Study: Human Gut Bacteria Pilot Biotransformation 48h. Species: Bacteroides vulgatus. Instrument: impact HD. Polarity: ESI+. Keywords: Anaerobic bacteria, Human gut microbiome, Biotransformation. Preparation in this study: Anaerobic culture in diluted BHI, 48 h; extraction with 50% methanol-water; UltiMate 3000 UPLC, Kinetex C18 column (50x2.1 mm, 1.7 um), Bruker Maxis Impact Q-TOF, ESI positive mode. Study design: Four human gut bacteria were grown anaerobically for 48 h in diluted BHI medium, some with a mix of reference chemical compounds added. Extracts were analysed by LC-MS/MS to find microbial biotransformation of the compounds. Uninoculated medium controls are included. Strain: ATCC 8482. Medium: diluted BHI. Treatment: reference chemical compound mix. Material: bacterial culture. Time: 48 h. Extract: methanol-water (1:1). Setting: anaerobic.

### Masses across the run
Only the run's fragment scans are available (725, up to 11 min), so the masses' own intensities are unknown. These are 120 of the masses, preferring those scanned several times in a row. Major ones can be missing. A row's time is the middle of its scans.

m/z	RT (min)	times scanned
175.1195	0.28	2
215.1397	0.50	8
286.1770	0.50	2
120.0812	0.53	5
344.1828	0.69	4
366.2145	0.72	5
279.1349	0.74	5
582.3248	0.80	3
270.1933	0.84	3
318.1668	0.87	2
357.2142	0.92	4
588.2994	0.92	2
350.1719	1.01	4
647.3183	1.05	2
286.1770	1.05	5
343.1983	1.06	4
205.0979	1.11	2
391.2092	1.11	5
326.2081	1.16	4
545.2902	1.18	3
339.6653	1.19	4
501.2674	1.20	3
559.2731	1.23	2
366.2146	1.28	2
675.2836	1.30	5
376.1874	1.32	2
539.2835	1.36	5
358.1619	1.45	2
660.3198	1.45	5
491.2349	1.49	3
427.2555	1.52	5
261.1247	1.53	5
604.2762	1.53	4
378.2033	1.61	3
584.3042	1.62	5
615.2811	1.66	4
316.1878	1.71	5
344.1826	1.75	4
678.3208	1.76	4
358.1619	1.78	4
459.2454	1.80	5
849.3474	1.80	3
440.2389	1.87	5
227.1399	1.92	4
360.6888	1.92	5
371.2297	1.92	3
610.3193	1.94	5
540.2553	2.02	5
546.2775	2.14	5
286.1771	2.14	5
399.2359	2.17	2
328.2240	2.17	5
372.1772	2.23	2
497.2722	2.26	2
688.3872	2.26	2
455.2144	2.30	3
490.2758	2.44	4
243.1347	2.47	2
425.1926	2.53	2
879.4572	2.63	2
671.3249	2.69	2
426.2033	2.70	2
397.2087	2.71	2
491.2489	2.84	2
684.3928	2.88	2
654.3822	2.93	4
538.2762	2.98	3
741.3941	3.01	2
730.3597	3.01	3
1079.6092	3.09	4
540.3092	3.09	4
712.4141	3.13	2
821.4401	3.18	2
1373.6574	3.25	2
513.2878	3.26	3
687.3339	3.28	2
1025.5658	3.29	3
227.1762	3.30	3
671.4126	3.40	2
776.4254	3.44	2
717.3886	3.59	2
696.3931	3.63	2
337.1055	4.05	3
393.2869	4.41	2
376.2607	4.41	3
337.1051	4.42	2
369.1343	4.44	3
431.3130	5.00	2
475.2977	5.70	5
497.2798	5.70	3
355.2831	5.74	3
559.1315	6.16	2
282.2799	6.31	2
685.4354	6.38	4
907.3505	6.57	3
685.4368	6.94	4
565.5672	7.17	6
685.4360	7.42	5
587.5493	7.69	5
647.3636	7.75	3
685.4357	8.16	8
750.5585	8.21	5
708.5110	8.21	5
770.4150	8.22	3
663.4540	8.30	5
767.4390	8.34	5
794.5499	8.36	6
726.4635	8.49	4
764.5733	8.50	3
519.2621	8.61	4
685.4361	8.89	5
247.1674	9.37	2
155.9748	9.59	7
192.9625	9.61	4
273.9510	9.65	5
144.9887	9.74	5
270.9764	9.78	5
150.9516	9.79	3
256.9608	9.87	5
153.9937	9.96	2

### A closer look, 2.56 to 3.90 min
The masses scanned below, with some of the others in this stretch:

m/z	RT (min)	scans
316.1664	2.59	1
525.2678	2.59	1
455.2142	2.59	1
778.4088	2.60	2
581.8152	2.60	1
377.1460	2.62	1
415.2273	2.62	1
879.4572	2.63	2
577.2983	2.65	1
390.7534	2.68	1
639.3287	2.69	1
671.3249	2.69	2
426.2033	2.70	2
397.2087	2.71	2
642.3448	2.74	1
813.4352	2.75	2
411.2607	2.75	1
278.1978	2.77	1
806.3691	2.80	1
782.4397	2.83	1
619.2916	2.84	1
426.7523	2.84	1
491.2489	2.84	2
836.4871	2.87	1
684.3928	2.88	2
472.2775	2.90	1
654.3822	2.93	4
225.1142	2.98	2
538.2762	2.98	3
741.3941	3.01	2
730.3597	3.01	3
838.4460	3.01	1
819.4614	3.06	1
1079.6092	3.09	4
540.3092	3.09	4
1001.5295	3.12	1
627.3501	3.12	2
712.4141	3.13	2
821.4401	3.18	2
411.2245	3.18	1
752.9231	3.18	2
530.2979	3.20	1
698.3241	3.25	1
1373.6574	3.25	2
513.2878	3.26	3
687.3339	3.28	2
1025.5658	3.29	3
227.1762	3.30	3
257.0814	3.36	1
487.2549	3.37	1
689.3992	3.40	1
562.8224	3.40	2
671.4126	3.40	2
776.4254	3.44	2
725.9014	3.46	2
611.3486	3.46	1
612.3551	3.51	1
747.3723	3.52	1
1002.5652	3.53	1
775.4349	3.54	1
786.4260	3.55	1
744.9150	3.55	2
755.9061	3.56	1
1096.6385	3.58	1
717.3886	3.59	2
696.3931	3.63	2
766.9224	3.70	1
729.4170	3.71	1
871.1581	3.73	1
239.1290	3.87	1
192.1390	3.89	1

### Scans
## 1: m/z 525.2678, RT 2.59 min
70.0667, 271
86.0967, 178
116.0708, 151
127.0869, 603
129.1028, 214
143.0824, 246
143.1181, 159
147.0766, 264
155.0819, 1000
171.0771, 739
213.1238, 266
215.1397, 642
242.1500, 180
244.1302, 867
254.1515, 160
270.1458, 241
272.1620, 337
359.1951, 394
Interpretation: Best ion formula, uncertain: C23H37N6O8+. A better scan would help confirm this.
Annotated peaks: 86.0967 = C5H12N+ | 116.0708 = C5H10NO2+ | 127.0869 = C6H11N2O+ | 129.1028 = C6H13N2O+ | 143.0824 = C6H11N2O2+ | 143.1181 = C7H15N2O+ | 147.0766 = C5H11N2O3+ | 155.0819 = C7H11N2O2+ | 171.0771 = C7H11N2O3+ | 213.1238 = C10H17N2O3+ | 215.1397 = C10H19N2O3+ | 242.1500 = C11H20N3O3+ | 244.1302 = C10H18N3O4+ | 254.1515 = C12H20N3O3+ | 270.1458 = C12H20N3O4+ | 272.1620 = C12H22N3O4+ | 359.1951 = C15H27N4O6+

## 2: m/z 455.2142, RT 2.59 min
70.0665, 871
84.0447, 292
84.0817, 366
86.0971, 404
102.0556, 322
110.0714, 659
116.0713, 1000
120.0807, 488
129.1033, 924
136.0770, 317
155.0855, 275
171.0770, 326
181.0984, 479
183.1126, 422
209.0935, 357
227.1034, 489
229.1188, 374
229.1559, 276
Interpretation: Fragments with one fitting formula: 171.0770 C7H11N2O3+, 155.0855 C12H11+, 136.0770 C8H10NO+, 129.1033 C6H13N2O+, 120.0807 C8H10N+, 116.0713 C5H10NO2+, 110.0714 C5H8N3+, 102.0556 C4H8NO2+, 86.0971 C5H12N+, 84.0817 C5H10N+, 84.0447 C4H6NO+. Possible markers: 136.0770 (tyrosine immonium), 120.0807 (phenylalanine immonium), 110.0714 (histidine immonium).

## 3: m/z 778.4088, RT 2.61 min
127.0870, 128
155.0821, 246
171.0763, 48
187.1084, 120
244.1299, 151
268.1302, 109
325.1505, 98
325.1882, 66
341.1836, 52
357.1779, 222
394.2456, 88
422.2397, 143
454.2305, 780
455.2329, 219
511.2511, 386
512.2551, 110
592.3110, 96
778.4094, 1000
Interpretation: Likely formula C35H55N9O11 ([M+H]+, ion C35H56N9O11+).
Annotated peaks: 127.0870 = C6H11N2O+ | 155.0821 = C7H11N2O2+ | 171.0763 = C7H11N2O3+ | 187.1084 = C8H15N2O3+ | 244.1299 = C10H18N3O4+ | 778.4094 = C35H56N9O11+ (precursor)
Ranked candidates for C35H55N9O11 [M+H]+: CC(C)CC(NC(=O)C1CCCN1C(=O)CN)C(=O)NCC(=O)N1CCCC1C(=O)N1CC(O)CC1C(=O)NCC(=O)N1CCCC1C(=O)NC(C)C(=O)O (in silico) 0.11 | something else 0.89

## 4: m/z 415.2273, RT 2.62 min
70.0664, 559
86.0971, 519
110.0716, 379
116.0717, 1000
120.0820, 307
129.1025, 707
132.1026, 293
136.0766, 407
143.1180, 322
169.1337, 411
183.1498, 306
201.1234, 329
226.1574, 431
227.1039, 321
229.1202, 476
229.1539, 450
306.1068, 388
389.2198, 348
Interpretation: Fragments with one fitting formula: 136.0766 C8H10NO+, 132.1026 C6H14NO2+, 120.0820 C8H10N+, 116.0717 C5H10NO2+, 110.0716 C5H8N3+, 86.0971 C5H12N+. Possible markers: 136.0766 (tyrosine immonium), 120.0820 (phenylalanine immonium), 110.0716 (histidine immonium).

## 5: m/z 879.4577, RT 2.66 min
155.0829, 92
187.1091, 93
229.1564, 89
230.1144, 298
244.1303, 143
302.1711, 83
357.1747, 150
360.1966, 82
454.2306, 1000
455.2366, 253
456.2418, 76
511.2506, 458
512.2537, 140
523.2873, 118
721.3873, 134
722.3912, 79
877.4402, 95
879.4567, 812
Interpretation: Unknown.

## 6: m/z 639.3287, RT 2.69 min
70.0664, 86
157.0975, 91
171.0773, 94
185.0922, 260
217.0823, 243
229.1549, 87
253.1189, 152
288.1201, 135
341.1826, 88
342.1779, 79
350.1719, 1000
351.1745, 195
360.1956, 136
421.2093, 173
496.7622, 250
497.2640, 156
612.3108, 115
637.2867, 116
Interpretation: Fragments with one fitting formula: 171.0773 C7H11N2O3+, 70.0664 C4H8N+.

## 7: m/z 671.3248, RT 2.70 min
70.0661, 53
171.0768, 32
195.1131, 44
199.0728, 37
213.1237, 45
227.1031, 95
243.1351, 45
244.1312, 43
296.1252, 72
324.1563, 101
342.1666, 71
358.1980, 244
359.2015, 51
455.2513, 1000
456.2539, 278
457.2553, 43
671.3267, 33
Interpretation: Likely formula C29H46N6O12 ([M+H]+, ion C29H47N6O12+). A better scan would help confirm this.
Annotated peaks: 70.0661 = C4H8N+ | 195.1131 = C10H15N2O2+ | 213.1237 = C10H17N2O3+ | 227.1031 = C10H15N2O4+ | 244.1312 = C10H18N3O4+ | 296.1252 = C13H18N3O5+ | 324.1563 = C15H22N3O5+ | 342.1666 = C15H24N3O6+ | 358.1980 = C16H28N3O6+ | 671.3267 = C29H47N6O12+ (precursor)

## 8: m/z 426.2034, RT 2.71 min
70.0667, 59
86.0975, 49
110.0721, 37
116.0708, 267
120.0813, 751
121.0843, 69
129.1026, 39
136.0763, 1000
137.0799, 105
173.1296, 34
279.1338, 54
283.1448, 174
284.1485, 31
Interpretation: [M+H]+ of C23H27N3O5; probably Phe-Tyr-Pro, NC(Cc1ccccc1)C(=O)NC(Cc1ccc(O)cc1)C(=O)N1CCCC1C(=O)O or a near isomer.
Annotated peaks: 86.0975 = C5H12N+ | 116.0708 = C5H10NO2+ | 120.0813 = C8H10N+ | 136.0763 = C8H10NO+ | 279.1338 = C14H19N2O4+ | 283.1448 = C17H19N2O2+

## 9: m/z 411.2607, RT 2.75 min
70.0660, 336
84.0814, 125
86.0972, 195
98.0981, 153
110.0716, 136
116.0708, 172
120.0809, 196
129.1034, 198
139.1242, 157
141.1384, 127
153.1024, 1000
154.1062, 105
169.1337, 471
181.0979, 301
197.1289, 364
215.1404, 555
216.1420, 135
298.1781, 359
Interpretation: Likely formula C20H34N4O5 ([M+H]+, ion C20H35N4O5+).
Annotated peaks: 70.0660 = C4H8N+ | 84.0814 = C5H10N+ | 86.0972 = C5H12N+ | 110.0716 = C5H8N3+ | 116.0708 = C5H10NO2+ | 120.0809 = C8H10N+ | 129.1034 = C6H13N2O+ | 139.1242 = C8H15N2+ | 141.1384 = C8H17N2+ | 153.1024 = C8H13N2O+ | 169.1337 = C9H17N2O+ | 181.0979 = C9H13N2O2+ | 197.1289 = C10H17N2O2+ | 215.1404 = C10H19N2O3+ | 298.1781 = C14H24N3O4+

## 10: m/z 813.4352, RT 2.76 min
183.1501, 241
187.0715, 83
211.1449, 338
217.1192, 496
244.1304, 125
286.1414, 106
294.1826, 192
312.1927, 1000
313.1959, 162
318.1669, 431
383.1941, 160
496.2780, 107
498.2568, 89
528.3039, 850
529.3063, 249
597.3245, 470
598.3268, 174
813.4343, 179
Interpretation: Likely formula C36H60N8O13 ([M+H]+, ion C36H61N8O13+).
Annotated peaks: 183.1501 = C10H19N2O+ | 187.0715 = C7H11N2O4+ | 211.1449 = C11H19N2O2+ | 217.1192 = C9H17N2O4+ | 294.1826 = C15H24N3O3+ | 813.4343 = C36H61N8O13+ (precursor)

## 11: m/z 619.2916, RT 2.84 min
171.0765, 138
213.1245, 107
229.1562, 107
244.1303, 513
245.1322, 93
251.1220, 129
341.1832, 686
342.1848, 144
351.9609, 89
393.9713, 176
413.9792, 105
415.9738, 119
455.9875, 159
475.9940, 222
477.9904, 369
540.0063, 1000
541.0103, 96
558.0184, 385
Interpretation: Likely formula C29H42N6O7S ([M+H]+, ion C29H43N6O7S+). Much of the strong signal is not assigned to this ion.

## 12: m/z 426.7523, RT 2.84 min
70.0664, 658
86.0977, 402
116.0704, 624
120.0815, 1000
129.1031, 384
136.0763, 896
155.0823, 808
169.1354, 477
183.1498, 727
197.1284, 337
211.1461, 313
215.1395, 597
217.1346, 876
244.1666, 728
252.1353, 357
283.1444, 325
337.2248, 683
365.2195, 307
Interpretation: Fragments with one fitting formula: 155.0823 C7H11N2O2+, 129.1031 C6H13N2O+, 120.0815 C8H10N+, 116.0704 C5H10NO2+, 86.0977 C5H12N+. Possible markers: 120.0815 (phenylalanine immonium), 86.0977 (leucine or isoleucine immonium).

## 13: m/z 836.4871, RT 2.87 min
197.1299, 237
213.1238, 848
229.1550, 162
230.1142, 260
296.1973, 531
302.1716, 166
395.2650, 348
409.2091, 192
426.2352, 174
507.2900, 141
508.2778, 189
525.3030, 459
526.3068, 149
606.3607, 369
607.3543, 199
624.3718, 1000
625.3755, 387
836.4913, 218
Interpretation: No annotation.

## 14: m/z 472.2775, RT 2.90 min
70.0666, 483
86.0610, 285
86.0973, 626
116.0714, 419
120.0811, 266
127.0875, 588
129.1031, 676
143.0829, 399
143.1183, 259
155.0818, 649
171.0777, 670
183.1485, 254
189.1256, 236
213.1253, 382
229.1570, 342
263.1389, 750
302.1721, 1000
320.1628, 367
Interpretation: Likely formula C21H37N5O7 ([M+H]+, ion C21H38N5O7+).
Annotated peaks: 86.0610 = C4H8NO+ | 86.0973 = C5H12N+ | 116.0714 = C5H10NO2+ | 120.0811 = C8H10N+ | 127.0875 = C6H11N2O+ | 129.1031 = C6H13N2O+ | 143.0829 = C6H11N2O2+ | 143.1183 = C7H15N2O+ | 155.0818 = C7H11N2O2+ | 171.0777 = C7H11N2O3+ | 213.1253 = C10H17N2O3+ | 229.1570 = C11H21N2O3+ | 302.1721 = C13H24N3O5+ | 320.1628 = C18H24O5+•

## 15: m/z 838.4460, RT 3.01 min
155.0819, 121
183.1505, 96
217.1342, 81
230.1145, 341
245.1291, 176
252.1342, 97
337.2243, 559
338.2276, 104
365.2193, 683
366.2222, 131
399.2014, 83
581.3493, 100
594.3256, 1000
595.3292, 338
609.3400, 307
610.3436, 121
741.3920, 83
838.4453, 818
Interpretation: Tentatively CCC(C)C(NC(=O)C1CCCN1C(=O)CNC(=O)C1CCCN1C(=O)C(Cc1ccccc1)NC(=O)C1CCCN1)C(=O)N1CCCC1C(=O)NC(CC(N)=O)C(=O)O or a related isomer (C41H59N9O10, [M+H]+). Class: Peptidomimetics.
Annotated peaks: 155.0819 = C7H11N2O2+ | 183.1505 = C10H19N2O+ | 217.1342 = C13H17N2O+ | 230.1145 = C9H16N3O4+ | 245.1291 = C14H17N2O2+ | 741.3920 = C36H53N8O9+ | 838.4453 = C41H60N9O10+ (precursor)

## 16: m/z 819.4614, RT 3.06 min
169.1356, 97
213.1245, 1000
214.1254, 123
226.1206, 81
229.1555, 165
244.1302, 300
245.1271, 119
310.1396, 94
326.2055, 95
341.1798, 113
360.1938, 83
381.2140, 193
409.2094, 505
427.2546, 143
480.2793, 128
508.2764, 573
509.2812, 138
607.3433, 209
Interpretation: Best ion formula, uncertain: C39H63N8O11+.
Annotated peaks: 213.1245 = C10H17N2O3+ | 226.1206 = C10H16N3O3+ | 229.1555 = C11H21N2O3+ | 244.1302 = C10H18N3O4+ | 245.1271 = C10H13N8+ | 326.2055 = C11H28N5O6+ | 341.1798 = C10H25N6O7+

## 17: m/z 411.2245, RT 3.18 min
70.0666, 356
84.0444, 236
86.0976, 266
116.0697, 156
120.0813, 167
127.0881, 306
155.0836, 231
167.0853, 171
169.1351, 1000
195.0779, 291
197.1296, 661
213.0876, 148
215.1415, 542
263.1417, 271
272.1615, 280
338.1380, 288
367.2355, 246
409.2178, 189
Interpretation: Mass differences fit CO2 to 367.2355. Fragments with one fitting formula: 169.1351 C9H17N2O+, 127.0881 C6H11N2O+, 120.0813 C8H10N+, 86.0976 C5H12N+, 84.0444 C4H6NO+. Possible markers: 120.0813 (phenylalanine immonium), 86.0976 (leucine or isoleucine immonium), 84.0444 (glutamate or glutamine fragment).

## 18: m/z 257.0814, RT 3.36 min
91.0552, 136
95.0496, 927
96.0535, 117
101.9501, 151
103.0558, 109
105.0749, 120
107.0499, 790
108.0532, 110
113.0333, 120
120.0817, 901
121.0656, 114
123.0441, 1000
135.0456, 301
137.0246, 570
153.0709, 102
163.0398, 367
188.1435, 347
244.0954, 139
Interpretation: Fragments with one fitting formula: 121.0656 C8H9O+, 120.0817 C8H10N+, 107.0499 C7H7O+, 91.0552 C7H7+. Possible markers: 120.0817 (phenylalanine immonium).

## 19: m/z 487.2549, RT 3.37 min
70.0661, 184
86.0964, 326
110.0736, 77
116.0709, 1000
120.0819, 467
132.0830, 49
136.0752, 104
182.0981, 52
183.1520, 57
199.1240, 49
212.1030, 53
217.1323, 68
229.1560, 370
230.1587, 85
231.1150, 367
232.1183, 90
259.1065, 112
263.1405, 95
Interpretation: Likely formula C25H34N4O6 ([M+H]+, ion C25H35N4O6+). Class: Polypeptides.
Annotated peaks: 70.0661 = C4H8N+ | 86.0964 = C5H12N+ | 116.0709 = C5H10NO2+ | 120.0819 = C8H10N+ | 136.0752 = C6H8N4+• | 182.0981 = C13H12N+ | 199.1240 = C13H15N2+ | 212.1030 = C9H14N3O3+ | 229.1560 = C11H21N2O3+ | 231.1150 = C13H15N2O2+ | 259.1065 = C11H17NO6+• | 263.1405 = C14H19N2O3+
Ranked candidates for C25H34N4O6 [M+H]+: CC(C)CC(NC(=O)C(Cc1ccccc1)NC(=O)C1CCC(=O)N1)C(=O)N1CCCC1C(=O)O (in silico) 0.09 | CCC(C)C(NC(=O)C(Cc1ccccc1)NC(=O)C1CCC(=O)N1)C(=O)N1CCCC1C(=O)O (in silico) 0.05 | something else 0.86

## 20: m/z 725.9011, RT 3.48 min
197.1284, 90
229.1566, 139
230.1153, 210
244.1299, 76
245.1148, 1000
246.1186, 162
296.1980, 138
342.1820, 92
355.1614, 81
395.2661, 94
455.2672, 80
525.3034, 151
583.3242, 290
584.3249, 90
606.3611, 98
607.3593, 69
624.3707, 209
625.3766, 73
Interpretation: Unknown.

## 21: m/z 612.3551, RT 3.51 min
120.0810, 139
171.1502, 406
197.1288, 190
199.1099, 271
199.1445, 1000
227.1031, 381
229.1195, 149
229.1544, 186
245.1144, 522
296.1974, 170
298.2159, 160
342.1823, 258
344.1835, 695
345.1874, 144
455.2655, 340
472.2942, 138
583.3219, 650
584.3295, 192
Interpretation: Fragments with one fitting formula: 171.1502 C9H19N2O+, 120.0810 C8H10N+.

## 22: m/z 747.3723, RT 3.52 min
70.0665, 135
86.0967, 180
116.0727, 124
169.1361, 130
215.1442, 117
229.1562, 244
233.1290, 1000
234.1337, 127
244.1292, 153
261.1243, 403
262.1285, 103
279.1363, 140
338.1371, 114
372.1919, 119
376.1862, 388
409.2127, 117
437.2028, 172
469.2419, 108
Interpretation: Likely formula C39H50N6O9 ([M+H]+, ion C39H51N6O9+). A better scan would help confirm this.
Annotated peaks: 86.0967 = C5H12N+ | 215.1442 = C15H19O+ | 229.1562 = C11H21N2O3+ | 233.1290 = C13H17N2O2+ | 261.1243 = C14H17N2O3+ | 338.1371 = C15H20N3O6+

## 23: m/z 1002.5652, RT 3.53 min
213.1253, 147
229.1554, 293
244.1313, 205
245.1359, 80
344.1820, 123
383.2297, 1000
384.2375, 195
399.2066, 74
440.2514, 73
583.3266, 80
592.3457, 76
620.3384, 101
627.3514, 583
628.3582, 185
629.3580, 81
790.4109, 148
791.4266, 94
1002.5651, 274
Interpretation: Likely formula C52H75N9O11 ([M+H]+, ion C52H76N9O11+).
Annotated peaks: 213.1253 = C10H17N2O3+ | 229.1554 = C11H21N2O3+ | 790.4109 = C36H56N9O11+

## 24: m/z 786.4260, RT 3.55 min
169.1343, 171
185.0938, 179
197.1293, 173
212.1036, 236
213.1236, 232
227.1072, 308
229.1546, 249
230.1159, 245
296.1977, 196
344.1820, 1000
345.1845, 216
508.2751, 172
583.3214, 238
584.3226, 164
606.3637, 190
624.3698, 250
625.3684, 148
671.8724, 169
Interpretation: Mass differences fit C6H12O6 to 606.3637.

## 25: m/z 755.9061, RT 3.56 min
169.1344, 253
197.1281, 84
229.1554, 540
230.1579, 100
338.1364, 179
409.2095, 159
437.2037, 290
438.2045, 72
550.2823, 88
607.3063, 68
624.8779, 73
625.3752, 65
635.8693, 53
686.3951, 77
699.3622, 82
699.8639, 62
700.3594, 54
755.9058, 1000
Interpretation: No confident match or formula.

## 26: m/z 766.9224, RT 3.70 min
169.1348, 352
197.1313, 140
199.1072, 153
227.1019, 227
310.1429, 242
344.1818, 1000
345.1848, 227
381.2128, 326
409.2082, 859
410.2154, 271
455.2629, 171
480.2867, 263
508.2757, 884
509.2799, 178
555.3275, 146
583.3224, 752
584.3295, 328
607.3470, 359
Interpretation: Fragments with one fitting formula: 169.1348 C9H17N2O+.

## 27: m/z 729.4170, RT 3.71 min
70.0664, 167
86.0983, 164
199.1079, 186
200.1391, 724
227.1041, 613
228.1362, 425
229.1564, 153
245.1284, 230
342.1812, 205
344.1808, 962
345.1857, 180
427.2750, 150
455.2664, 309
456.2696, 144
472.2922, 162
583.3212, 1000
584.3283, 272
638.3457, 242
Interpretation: Fragments with one fitting formula: 70.0664 C4H8N+. Possible markers: 70.0664 (proline immonium).

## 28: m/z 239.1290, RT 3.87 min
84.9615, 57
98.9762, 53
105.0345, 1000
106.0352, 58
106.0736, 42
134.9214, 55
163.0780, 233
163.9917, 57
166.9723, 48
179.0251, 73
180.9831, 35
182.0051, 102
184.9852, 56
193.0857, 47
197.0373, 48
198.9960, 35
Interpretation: Likely formula C13H18O4 ([M+H]+, ion C13H19O4+). A better scan would help confirm this.
Annotated peaks: 105.0345 = C7H5O+ | 193.0857 = C11H13O3+

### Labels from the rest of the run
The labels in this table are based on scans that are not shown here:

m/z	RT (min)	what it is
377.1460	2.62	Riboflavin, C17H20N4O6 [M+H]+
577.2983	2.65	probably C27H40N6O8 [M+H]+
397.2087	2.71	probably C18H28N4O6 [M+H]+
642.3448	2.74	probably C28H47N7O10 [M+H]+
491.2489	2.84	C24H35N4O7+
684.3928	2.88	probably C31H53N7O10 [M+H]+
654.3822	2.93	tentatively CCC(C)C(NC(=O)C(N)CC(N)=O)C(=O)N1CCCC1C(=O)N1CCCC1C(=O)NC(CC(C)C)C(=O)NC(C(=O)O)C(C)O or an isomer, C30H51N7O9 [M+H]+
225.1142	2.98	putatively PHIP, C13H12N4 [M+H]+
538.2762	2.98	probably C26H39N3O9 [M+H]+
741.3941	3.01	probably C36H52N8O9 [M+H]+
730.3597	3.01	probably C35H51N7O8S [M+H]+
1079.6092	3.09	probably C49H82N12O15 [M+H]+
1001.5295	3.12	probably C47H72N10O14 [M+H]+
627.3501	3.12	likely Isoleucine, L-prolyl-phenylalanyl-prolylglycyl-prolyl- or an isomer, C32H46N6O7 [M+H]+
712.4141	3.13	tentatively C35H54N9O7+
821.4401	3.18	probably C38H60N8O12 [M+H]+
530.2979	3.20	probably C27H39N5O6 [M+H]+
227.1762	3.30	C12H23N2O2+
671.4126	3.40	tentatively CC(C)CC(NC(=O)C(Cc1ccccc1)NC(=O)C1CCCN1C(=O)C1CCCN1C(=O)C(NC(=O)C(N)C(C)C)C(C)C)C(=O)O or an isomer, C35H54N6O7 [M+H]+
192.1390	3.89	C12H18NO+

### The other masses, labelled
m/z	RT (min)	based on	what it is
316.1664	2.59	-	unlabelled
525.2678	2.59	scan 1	tentatively C23H37N6O8+
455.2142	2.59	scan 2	unlabelled
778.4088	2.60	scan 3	probably C35H55N9O11 [M+H]+
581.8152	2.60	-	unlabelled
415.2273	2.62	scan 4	unlabelled
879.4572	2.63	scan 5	unlabelled
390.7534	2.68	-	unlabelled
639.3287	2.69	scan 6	unlabelled
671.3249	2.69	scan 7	probably C29H46N6O12 [M+H]+
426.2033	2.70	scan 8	likely Phe-Tyr-Pro or an isomer, C23H27N3O5 [M+H]+
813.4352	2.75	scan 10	probably C36H60N8O13 [M+H]+
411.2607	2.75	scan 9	probably C20H34N4O5 [M+H]+
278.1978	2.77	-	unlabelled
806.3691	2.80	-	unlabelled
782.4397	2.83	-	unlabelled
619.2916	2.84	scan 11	probably C29H42N6O7S [M+H]+ (the spectrum may be mixed)
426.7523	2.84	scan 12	unlabelled
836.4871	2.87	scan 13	unlabelled
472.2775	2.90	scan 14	probably C21H37N5O7 [M+H]+
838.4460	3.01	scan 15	tentatively CCC(C)C(NC(=O)C1CCCN1C(=O)CNC(=O)C1CCCN1C(=O)C(Cc1ccccc1)NC(=O)C1CCCN1)C(=O)N1CCCC1C(=O)NC(CC(N)=O)C(=O)O or an isomer, C41H59N9O10 [M+H]+
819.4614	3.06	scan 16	tentatively C39H63N8O11+
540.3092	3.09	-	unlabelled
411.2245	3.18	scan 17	unlabelled
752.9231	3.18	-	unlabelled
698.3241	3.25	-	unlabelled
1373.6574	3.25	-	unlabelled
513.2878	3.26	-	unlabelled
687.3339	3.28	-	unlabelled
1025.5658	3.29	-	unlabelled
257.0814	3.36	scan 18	unlabelled
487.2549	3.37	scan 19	probably C25H34N4O6 [M+H]+
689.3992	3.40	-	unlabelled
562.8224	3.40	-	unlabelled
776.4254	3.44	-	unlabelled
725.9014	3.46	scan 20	unlabelled
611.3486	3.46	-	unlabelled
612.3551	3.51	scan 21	unlabelled
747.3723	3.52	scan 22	probably C39H50N6O9 [M+H]+
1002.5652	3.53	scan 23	probably C52H75N9O11 [M+H]+
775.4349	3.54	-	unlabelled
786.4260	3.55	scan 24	unlabelled
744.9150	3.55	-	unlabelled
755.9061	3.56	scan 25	unlabelled
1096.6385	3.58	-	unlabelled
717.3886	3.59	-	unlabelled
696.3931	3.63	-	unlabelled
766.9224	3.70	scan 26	unlabelled
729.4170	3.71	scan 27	unlabelled
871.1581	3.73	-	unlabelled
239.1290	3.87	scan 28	probably C13H18O4 [M+H]+